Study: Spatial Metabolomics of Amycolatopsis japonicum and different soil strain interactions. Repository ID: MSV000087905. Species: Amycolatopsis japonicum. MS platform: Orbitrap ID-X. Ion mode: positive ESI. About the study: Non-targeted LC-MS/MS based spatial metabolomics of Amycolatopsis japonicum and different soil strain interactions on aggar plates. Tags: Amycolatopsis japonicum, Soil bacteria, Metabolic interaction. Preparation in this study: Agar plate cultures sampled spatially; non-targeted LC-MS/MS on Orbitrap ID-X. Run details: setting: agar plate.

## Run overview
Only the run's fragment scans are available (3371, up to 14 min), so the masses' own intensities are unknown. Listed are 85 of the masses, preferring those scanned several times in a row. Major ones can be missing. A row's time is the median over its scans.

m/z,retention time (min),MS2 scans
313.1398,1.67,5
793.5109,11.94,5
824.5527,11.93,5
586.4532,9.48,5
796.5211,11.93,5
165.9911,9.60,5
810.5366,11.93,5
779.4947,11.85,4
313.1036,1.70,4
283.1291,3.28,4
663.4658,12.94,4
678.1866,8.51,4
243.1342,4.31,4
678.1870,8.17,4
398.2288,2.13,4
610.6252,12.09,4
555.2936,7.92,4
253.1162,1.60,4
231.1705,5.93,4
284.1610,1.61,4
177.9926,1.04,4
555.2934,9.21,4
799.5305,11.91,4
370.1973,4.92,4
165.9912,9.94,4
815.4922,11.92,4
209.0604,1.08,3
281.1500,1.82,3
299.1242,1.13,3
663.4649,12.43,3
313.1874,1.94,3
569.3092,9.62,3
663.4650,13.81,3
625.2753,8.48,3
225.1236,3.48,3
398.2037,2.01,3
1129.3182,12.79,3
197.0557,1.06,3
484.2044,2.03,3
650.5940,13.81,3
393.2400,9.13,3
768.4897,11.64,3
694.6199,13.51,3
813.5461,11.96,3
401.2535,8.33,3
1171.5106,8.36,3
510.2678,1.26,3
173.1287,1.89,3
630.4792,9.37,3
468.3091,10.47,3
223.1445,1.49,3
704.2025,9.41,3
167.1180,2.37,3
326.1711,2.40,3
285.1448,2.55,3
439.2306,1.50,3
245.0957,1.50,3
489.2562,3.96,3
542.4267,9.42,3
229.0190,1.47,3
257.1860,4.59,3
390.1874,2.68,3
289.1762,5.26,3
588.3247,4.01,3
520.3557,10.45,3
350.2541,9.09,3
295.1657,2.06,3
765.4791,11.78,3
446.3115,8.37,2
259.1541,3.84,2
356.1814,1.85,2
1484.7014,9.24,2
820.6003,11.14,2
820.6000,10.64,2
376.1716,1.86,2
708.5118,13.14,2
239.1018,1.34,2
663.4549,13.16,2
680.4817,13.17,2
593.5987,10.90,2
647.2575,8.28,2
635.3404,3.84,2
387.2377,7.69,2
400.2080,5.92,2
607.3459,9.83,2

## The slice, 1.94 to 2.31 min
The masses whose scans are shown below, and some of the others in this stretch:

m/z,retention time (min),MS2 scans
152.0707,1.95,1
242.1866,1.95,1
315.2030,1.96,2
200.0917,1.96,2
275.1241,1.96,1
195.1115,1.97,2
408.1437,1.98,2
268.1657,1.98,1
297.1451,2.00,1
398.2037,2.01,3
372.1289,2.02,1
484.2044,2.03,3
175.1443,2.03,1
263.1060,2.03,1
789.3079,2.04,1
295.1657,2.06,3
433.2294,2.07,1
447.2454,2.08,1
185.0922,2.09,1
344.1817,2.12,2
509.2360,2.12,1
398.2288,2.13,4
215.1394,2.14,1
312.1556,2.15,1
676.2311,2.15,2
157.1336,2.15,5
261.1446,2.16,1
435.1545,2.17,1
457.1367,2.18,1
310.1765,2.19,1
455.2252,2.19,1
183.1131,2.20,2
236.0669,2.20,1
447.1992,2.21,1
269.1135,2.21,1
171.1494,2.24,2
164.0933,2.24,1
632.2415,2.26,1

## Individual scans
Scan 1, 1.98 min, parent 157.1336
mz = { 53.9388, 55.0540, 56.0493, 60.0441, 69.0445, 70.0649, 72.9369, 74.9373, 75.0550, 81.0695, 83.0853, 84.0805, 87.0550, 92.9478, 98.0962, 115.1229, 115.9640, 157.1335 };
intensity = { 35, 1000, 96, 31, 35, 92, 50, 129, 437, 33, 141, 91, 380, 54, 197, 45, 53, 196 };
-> Likely formula C8H16N2O ([M+H]+, ion C8H17N2O+).
Fragment ions: 55.0540 C4H7+ loss of C4H10N2O | 56.0493 C3H6N+ loss of C5H11NO | 70.0649 C4H8N+ loss of C4H9NO | 75.0550 C2H7N2O+ loss of C6H10 | 83.0853 C6H11+ loss of C2H6N2O | 84.0805 C5H10N+ loss of C3H7NO | 87.0550 C3H7N2O+ loss of C5H10 | 98.0962 C6H12N+ loss of C2H5NO | 115.1229 C6H15N2+ loss of C2H2O | 157.1335 C8H17N2O+ (precursor)

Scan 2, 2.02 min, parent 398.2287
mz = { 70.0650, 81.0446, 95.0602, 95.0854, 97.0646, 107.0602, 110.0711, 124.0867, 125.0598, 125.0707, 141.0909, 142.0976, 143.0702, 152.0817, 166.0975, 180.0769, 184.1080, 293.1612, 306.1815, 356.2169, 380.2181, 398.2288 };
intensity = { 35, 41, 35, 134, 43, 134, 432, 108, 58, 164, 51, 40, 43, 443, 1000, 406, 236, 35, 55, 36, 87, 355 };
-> Likely formula C19H31N3O6 ([M+H]+, ion C19H32N3O6+).
Fragment ions: 81.0446 C4H5N2+ | 95.0854 C7H11+ | 97.0646 C6H9O+ | 107.0602 C6H7N2+ | 110.0711 C5H8N3+ | 124.0867 C6H10N3+ | 125.0598 C7H9O2+ | 125.0707 C6H9N2O+ | 141.0909 C8H13O2+ | 142.0976 C6H12N3O+ | 143.0702 C7H11O3+ | 152.0817 C7H10N3O+ | 166.0975 C8H12N3O+ | 180.0769 C8H10N3O2+ | 184.1080 C8H14N3O2+ | 306.1815 C16H24N3O3+ loss of C3H8O3 | 380.2181 C19H30N3O5+ loss of H2O | 398.2288 C19H32N3O6+ (precursor)

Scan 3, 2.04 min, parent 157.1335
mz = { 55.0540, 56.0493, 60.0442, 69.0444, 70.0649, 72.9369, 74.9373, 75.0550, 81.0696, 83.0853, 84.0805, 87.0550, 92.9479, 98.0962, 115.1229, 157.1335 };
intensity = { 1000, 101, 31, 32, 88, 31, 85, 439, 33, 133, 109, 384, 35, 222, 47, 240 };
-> Likely formula C8H16N2O ([M+H]+, ion C8H17N2O+).
Fragment ions: 55.0540 C4H7+ loss of C4H10N2O | 56.0493 C3H6N+ loss of C5H11NO | 70.0649 C4H8N+ loss of C4H9NO | 75.0550 C2H7N2O+ loss of C6H10 | 83.0853 C6H11+ loss of C2H6N2O | 84.0805 C5H10N+ loss of C3H7NO | 87.0550 C3H7N2O+ loss of C5H10 | 98.0962 C6H12N+ loss of C2H5NO | 115.1229 C6H15N2+ loss of C2H2O | 157.1335 C8H17N2O+ (precursor)

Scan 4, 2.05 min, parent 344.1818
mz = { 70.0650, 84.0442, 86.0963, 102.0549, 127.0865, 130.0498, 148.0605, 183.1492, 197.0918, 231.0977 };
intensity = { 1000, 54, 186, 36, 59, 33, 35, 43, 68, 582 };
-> Likely formula C15H25N3O6 ([M+H]+, ion C15H26N3O6+). Class: Polypeptides.
Ranked candidates for C15H25N3O6 [M+H]+: Ile-Asp-Pro, CCC(C)C(N)C(=O)NC(CC(=O)O)C(=O)N1CCCC1C(=O)O (0.49) | Leu-Asp-Pro, CC(C)CC(N)C(=O)NC(CC(=O)O)C(=O)N1CCCC1C(=O)O (0.11) | none of these (0.40)
Fragment ions: 70.0650 C4H8N+ | 84.0442 C4H6NO+ | 86.0963 C5H12N+ | 127.0865 C6H11N2O+ | 183.1492 C10H19N2O+ loss of C5H7NO5 | 197.0918 C9H13N2O3+ loss of C6H13NO3 | 231.0977 C9H15N2O5+ loss of C6H11NO

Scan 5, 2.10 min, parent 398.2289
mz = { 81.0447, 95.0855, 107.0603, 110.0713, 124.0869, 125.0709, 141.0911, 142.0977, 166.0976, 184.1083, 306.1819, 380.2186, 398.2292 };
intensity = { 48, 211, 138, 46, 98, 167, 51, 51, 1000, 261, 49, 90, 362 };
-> Likely formula C19H31N3O6 ([M+H]+, ion C19H32N3O6+).
Fragment ions: 81.0447 C4H5N2+ | 95.0855 C7H11+ | 107.0603 C6H7N2+ | 110.0713 C5H8N3+ | 124.0869 C6H10N3+ | 125.0709 C6H9N2O+ | 141.0911 C8H13O2+ | 142.0977 C6H12N3O+ | 166.0976 C8H12N3O+ | 184.1083 C8H14N3O2+ | 306.1819 C16H24N3O3+ loss of C3H8O3 | 380.2186 C19H30N3O5+ loss of H2O | 398.2292 C19H32N3O6+ (precursor)

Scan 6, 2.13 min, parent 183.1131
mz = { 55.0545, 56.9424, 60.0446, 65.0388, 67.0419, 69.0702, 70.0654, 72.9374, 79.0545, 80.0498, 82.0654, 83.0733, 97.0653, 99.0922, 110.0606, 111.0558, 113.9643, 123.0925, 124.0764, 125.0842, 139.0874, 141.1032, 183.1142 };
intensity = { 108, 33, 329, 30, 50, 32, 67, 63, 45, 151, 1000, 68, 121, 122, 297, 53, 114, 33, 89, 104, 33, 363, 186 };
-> Likely formula C9H14N2O2 ([M+H]+, ion C9H15N2O2+).
Fragment ions: 55.0545 C4H7+ loss of C5H8N2O2 | 60.0446 C2H6NO+ loss of C7H9NO | 70.0654 C4H8N+ loss of C5H7NO2 | 79.0545 C6H7+ loss of C3H8N2O2 | 80.0498 C5H6N+ loss of C4H9NO2 | 82.0654 C5H8N+ loss of C4H7NO2 | 97.0653 C6H9O+ loss of C3H6N2O | 99.0922 C5H11N2+ loss of C4H4O2 | 110.0606 C6H8NO+ loss of C3H7NO | 111.0558 C5H7N2O+ loss of C4H8O | 124.0764 C7H10NO+ loss of C2H5NO | 183.1142 C9H15N2O2+ (precursor)

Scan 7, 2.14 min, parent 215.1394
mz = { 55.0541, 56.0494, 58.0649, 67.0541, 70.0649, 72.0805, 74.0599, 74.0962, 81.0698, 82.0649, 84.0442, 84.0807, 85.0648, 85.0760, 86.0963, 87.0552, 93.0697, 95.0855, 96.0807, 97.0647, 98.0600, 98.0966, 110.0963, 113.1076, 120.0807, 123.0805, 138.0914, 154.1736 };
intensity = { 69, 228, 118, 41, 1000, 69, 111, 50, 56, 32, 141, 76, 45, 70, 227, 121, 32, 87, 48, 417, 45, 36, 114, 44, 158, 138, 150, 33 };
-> Likely formula C10H18N2O3 ([M+H]+, ion C10H19N2O3+).
Ranked candidates for C10H18N2O3 [M+H]+: H-Pro-Val-OH, CC(C)C(NC(=O)C1CCCN1)C(=O)O (0.08) | Dethiobiotin, CC1NC(=O)NC1CCCCCC(=O)O (0.05) | none of these (0.87)
Fragment ions: 55.0541 C4H7+ loss of C6H12N2O3 | 56.0494 C3H6N+ loss of C7H13NO3 | 58.0649 C3H8N+ loss of C7H11NO3 | 67.0541 C5H7+ loss of C5H12N2O3 | 70.0649 C4H8N+ loss of C6H11NO3 | 72.0805 C4H10N+ loss of C6H9NO3 | 74.0599 C3H8NO+ loss of C7H11NO2 | 74.0962 C4H12N+ loss of C6H7NO3 | 81.0698 C6H9+ loss of C4H10N2O3 | 84.0442 C4H6NO+ loss of C6H13NO2 | 84.0807 C5H10N+ loss of C5H9NO3 | 85.0648 C5H9O+ loss of C5H10N2O2 | 85.0760 C4H9N2+ loss of C6H10O3 | 86.0963 C5H12N+ loss of C5H7NO3 | 87.0552 C3H7N2O+ loss of C7H12O2 | 95.0855 C7H11+ loss of C3H8N2O3 | 96.0807 C6H10N+ loss of C4H9NO3 | 97.0647 C6H9O+ loss of C4H10N2O2 | 98.0600 C5H8NO+ loss of C5H11NO2 | 110.0963 C7H12N+ loss of C3H7NO3 | 113.1076 C6H13N2+ loss of C4H6O3 | 120.0807 C8H10N+ | 123.0805 C8H11O+ loss of C2H8N2O2 | 138.0914 C8H12NO+ loss of C2H7NO2

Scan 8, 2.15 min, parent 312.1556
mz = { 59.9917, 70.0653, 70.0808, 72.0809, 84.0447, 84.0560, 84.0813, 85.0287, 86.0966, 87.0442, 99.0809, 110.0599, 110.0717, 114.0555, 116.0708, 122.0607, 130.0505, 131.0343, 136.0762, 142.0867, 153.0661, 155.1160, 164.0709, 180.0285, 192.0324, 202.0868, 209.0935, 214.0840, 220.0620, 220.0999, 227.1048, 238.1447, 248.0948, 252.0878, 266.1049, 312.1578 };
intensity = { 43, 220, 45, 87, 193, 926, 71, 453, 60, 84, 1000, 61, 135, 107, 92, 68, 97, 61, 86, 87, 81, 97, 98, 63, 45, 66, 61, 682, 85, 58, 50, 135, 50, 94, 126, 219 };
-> Best ion formula, uncertain: C14H22N3O5+.
Fragment ions: 70.0653 C4H8N+ | 72.0809 C4H10N+ | 84.0447 C4H6NO+ | 84.0560 C3H6N3+ | 84.0813 C5H10N+ | 85.0287 C4H5O2+ | 86.0966 C5H12N+ | 87.0442 C4H7O2+ | 99.0809 C6H11O+ | 110.0599 C6H8NO+ | 110.0717 C5H8N3+ | 114.0555 C5H8NO2+ loss of C9H14N2O3 | 116.0708 C5H10NO2+ loss of C9H12N2O3 | 122.0607 C7H8NO+ loss of C7H14N2O4 | 130.0505 C5H8NO3+ loss of C9H14N2O2 | 131.0343 C5H7O4+ loss of C9H15N3O | 136.0762 C8H10NO+ loss of C6H12N2O4 | 142.0867 C7H12NO2+ loss of C7H10N2O3 | 153.0661 C7H9N2O2+ loss of C7H13NO3 | 164.0709 C9H10NO2+ loss of C5H12N2O3 | 180.0285 C8H6NO4+ loss of C6H16N2O | 202.0868 C12H12NO2+ | 214.0840 C10H14O5+• | 312.1578 C14H22N3O5+ (precursor)

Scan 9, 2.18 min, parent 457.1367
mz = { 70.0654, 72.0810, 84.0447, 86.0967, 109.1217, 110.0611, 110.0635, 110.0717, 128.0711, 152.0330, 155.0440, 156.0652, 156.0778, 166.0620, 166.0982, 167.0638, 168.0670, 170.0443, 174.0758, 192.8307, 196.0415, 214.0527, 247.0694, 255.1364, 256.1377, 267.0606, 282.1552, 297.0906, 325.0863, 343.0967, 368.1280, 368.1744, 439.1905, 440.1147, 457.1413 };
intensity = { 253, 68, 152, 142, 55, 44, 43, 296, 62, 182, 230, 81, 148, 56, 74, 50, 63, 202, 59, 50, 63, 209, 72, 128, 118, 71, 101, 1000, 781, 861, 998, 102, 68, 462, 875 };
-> Low-mass fragments fit 156.0652 C7H10NO3+, 128.0711 C6H10NO2+, 86.0967 C5H12N+, 84.0447 C4H6NO+, 72.0810 C4H10N+, 70.0654 C4H8N+.

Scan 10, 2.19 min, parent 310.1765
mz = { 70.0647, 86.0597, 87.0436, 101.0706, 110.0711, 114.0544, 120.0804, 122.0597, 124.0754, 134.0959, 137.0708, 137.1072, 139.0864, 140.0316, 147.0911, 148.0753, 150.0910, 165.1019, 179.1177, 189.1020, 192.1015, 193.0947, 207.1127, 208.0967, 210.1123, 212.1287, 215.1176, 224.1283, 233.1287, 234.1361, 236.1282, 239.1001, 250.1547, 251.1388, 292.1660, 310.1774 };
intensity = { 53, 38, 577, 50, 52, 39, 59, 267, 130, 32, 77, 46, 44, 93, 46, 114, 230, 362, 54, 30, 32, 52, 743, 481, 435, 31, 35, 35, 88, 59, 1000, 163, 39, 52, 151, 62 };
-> Likely formula C15H23N3O4 ([M+H]+, ion C15H24N3O4+).
Fragment ions: 70.0647 C4H8N+ | 87.0436 C4H7O2+ | 101.0706 C4H9N2O+ | 110.0711 C5H8N3+ | 120.0804 C8H10N+ loss of C7H14N2O4 | 122.0597 C7H8NO+ loss of C8H16N2O3 | 124.0754 C7H10NO+ loss of C8H14N2O3 | 137.0708 C7H9N2O+ loss of C8H15NO3 | 137.1072 C8H13N2+ loss of C7H11NO4 | 139.0864 C7H11N2O+ loss of C8H13NO3 | 147.0911 C9H11N2+ loss of C6H13NO4 | 148.0753 C9H10NO+ loss of C6H14N2O3 | 150.0910 C9H12NO+ loss of C6H12N2O3 | 165.1019 C9H13N2O+ loss of C6H11NO3 | 179.1177 C10H15N2O+ loss of C5H9NO3 | 207.1127 C11H15N2O2+ loss of C4H9NO2 | 208.0967 C11H14NO3+ loss of C4H10N2O | 210.1123 C11H16NO3+ loss of C4H8N2O | 233.1287 C13H17N2O2+ loss of C2H7NO2 | 236.1282 C13H18NO3+ loss of C2H6N2O | 251.1388 C13H19N2O3+ loss of C2H5NO | 292.1660 C15H22N3O3+ loss of H2O | 310.1774 C15H24N3O4+ (precursor)

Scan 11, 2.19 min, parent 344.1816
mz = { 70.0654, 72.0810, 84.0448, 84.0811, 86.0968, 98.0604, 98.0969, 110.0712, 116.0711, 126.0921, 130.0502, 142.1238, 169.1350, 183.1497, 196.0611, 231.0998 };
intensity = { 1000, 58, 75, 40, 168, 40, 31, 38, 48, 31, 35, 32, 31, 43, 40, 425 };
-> Likely formula C15H25N3O6 ([M+H]+, ion C15H26N3O6+). Class: Polypeptides.
Ranked candidates for C15H25N3O6 [M+H]+: Ile-Asp-Pro, CCC(C)C(N)C(=O)NC(CC(=O)O)C(=O)N1CCCC1C(=O)O (0.49) | Leu-Asp-Pro, CC(C)CC(N)C(=O)NC(CC(=O)O)C(=O)N1CCCC1C(=O)O (0.11) | none of these (0.40)
Fragment ions: 70.0654 C4H8N+ | 72.0810 C4H10N+ | 84.0448 C4H6NO+ | 84.0811 C5H10N+ | 86.0968 C5H12N+ | 98.0604 C5H8NO+ | 116.0711 C5H10NO2+ | 183.1497 C10H19N2O+ loss of C5H7NO5 | 196.0611 C9H10NO4+ loss of C6H16N2O2 | 231.0998 C12H13N3O2+•

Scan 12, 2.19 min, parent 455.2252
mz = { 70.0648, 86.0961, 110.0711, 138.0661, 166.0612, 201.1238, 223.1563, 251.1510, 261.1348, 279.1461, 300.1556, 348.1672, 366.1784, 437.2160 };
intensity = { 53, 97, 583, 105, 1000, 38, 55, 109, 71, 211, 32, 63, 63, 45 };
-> Likely formula C19H30N6O7 ([M+H]+, ion C19H31N6O7+). Class: Polypeptides.
Fragment ions: 70.0648 C4H8N+ | 86.0961 C5H12N+ | 110.0711 C5H8N3+ | 138.0661 C6H8N3O+ | 166.0612 C7H8N3O2+ | 251.1510 C12H19N4O2+ | 261.1348 C13H17N4O2+ loss of C6H14N2O5 | 279.1461 C15H21NO4+• | 348.1672 C16H22N5O4+ loss of C3H9NO3

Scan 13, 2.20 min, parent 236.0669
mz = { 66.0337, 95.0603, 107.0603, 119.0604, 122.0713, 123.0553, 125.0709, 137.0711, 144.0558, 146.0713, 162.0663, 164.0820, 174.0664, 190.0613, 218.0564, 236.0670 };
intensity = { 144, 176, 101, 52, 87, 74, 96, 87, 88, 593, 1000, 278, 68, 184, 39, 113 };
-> Likely formula C10H9N3O4 ([M+H]+, ion C10H10N3O4+).
Fragment ions: 66.0337 C4H4N+ loss of C6H6N2O4 | 95.0603 C5H7N2+ loss of C5H3NO4 | 107.0603 C6H7N2+ loss of C4H3NO4 | 119.0604 C7H7N2+ loss of C3H3NO4 | 122.0713 C6H8N3+ loss of C4H2O4 | 123.0553 C6H7N2O+ loss of C4H3NO3 | 137.0711 C7H9N2O+ loss of C3HNO3 | 144.0558 C8H6N3+ loss of C2H4O4 | 146.0713 C8H8N3+ loss of C2H2O4 | 162.0663 C8H8N3O+ loss of C2H2O3 | 164.0820 C8H10N3O+ loss of C2O3 | 174.0664 C9H8N3O+ loss of CH2O3 | 190.0613 C9H8N3O2+ loss of CH2O2 | 236.0670 C10H10N3O4+ (precursor)

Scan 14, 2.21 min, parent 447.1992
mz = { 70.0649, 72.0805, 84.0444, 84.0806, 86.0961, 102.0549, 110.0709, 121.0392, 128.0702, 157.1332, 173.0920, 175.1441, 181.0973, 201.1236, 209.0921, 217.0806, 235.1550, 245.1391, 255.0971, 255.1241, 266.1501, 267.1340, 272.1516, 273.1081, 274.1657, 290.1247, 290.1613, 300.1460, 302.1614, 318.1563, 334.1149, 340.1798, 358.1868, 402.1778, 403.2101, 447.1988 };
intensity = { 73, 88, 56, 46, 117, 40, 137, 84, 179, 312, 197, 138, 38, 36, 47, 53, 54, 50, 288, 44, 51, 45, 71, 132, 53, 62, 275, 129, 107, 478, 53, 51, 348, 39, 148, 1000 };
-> Mass differences fit C5H7NO3 to 318.1563. Tentative formulas, best first: C20H27N6O6+ 0.69. If right, neutral C20H26N6O6, [M+H]+. Assuming C20H27N6O6+: fragment formulas: 403.2101 C19H27N6O4+, 402.1778 C19H24N5O5+, 358.1868 C18H24N5O3+, 334.1149 C14H16N5O5+, 318.1563 C15H20N5O3+, 302.1614 C15H20N5O2+, 300.1460 C15H18N5O2+, 290.1613 C14H20N5O2+, 290.1247 C13H16N5O3+, 273.1081 C11H17N2O6+, 266.1501 C13H20N3O3+, 255.1241 C14H15N4O+, 255.0971 C11H15N2O5+, 235.1550 C12H19N4O+, 209.0921 C10H13N2O3+, 201.1236 C9H17N2O3+, 181.0973 C9H13N2O2+, 175.1441 C8H19N2O2+, 173.0920 C7H13N2O3+, 157.1332 C8H17N2O+, 128.0702 C6H10NO2+, 121.0392 C6H5N2O+, 110.0709 C5H8N3+, 102.0549 C4H8NO2+, 86.0961 C5H12N+, 84.0806 C5H10N+, 84.0444 C4H6NO+, 72.0805 C4H10N+, 70.0649 C4H8N+.

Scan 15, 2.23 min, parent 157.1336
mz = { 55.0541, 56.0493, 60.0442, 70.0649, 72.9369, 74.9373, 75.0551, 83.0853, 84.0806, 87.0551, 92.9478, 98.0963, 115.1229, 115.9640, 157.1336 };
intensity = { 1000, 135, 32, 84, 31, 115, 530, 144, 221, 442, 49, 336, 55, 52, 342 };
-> Likely formula C8H16N2O ([M+H]+, ion C8H17N2O+).
Fragment ions: 55.0541 C4H7+ loss of C4H10N2O | 56.0493 C3H6N+ loss of C5H11NO | 70.0649 C4H8N+ loss of C4H9NO | 75.0551 C2H7N2O+ loss of C6H10 | 83.0853 C6H11+ loss of C2H6N2O | 84.0806 C5H10N+ loss of C3H7NO | 87.0551 C3H7N2O+ loss of C5H10 | 98.0963 C6H12N+ loss of C2H5NO | 115.1229 C6H15N2+ loss of C2H2O | 157.1336 C8H17N2O+ (precursor)

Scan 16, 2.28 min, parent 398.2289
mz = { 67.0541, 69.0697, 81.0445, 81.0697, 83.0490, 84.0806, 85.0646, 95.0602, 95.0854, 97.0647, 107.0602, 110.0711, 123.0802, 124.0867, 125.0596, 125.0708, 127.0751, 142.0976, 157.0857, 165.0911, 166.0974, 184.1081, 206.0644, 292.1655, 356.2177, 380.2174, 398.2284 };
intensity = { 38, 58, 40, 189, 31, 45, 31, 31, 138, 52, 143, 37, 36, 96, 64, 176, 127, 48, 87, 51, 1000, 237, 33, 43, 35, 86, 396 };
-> Likely formula C19H31N3O6 ([M+H]+, ion C19H32N3O6+).
Fragment ions: 69.0697 C5H9+ | 81.0697 C6H9+ | 84.0806 C5H10N+ | 95.0854 C7H11+ | 97.0647 C6H9O+ | 107.0602 C6H7N2+ | 124.0867 C6H10N3+ | 125.0596 C7H9O2+ | 125.0708 C6H9N2O+ | 127.0751 C7H11O2+ | 142.0976 C6H12N3O+ | 157.0857 C8H13O3+ | 165.0911 C10H13O2+ | 166.0974 C8H12N3O+ | 184.1081 C8H14N3O2+ | 292.1655 C15H22N3O3+ loss of C4H10O3 | 380.2174 C19H30N3O5+ loss of H2O | 398.2284 C19H32N3O6+ (precursor)

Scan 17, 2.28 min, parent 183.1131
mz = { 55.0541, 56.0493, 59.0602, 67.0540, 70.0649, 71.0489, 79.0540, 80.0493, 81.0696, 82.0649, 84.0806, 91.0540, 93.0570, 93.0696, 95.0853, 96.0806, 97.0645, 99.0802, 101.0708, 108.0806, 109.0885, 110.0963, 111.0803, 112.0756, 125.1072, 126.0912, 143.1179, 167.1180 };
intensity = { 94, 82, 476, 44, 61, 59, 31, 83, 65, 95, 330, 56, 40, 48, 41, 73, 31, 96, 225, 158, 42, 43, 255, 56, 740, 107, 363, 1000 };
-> Best ion formula, uncertain: C9H15N2O2+. Possibly formed in the source.
Fragment ions: 55.0541 C4H7+ loss of C5H8N2O2 | 56.0493 C3H6N+ loss of C6H9NO2 | 59.0602 C2H7N2+ loss of C7H8O2 | 67.0540 C5H7+ loss of C4H8N2O2 | 70.0649 C4H8N+ loss of C5H7NO2 | 71.0489 C4H7O+ loss of C5H8N2O | 80.0493 C5H6N+ loss of C4H9NO2 | 81.0696 C6H9+ loss of C3H6N2O2 | 82.0649 C5H8N+ loss of C4H7NO2 | 84.0806 C5H10N+ loss of C4H5NO2 | 91.0540 C7H7+ loss of C2H8N2O2 | 93.0696 C7H9+ loss of C2H6N2O2 | 95.0853 C7H11+ loss of C2H4N2O2 | 96.0806 C6H10N+ loss of C3H5NO2 | 99.0802 C6H11O+ loss of C3H4N2O | 101.0708 C4H9N2O+ loss of C5H6O | 108.0806 C7H10N+ loss of C2H5NO2 | 110.0963 C7H12N+ loss of C2H3NO2 | 111.0803 C7H11O+ loss of C2H4N2O | 112.0756 C6H10NO+ loss of C3H5NO | 125.1072 C7H13N2+ loss of C2H2O2 | 126.0912 C7H12NO+ loss of C2H3NO

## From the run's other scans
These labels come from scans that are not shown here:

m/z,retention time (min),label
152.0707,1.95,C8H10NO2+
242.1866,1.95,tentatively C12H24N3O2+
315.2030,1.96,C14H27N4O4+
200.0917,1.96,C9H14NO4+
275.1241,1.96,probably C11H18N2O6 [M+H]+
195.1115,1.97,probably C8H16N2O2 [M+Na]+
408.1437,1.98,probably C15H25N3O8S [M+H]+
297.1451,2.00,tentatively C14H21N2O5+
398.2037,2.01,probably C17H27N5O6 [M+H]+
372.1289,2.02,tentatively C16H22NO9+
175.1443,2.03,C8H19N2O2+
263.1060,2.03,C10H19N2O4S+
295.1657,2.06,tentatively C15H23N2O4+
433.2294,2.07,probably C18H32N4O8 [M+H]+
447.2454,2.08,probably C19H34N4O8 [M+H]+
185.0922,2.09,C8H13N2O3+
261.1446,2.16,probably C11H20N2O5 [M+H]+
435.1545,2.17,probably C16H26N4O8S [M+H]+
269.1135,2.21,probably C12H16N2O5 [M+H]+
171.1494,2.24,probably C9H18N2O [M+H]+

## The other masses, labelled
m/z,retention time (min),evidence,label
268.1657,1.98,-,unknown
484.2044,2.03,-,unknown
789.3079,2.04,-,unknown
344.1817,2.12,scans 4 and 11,probably C15H25N3O6 [M+H]+
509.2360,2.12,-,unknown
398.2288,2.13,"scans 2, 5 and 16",probably C19H31N3O6 [M+H]+
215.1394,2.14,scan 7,probably C10H18N2O3 [M+H]+
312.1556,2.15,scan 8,tentatively C14H22N3O5+
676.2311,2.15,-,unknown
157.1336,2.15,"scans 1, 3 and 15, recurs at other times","probably C8H16N2O [M+H]+ (perhaps background, or a peak's tail)"
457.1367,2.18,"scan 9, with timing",probably [M+Na]+ of the molecule that gives 435.1545 (C16H26N4O8S)
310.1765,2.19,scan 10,probably C15H23N3O4 [M+H]+
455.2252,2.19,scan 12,probably C19H30N6O7 [M+H]+
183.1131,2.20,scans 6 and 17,probably C9H14N2O2 [M+H]+
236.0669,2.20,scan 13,probably C10H9N3O4 [M+H]+
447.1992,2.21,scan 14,unknown
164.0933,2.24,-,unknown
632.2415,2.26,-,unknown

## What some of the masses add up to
- At 2.17 min, 2 masses probably come from one molecule, C16H26N4O8S: 435.1545 [M+H]+ and 457.1367 [M+Na]+.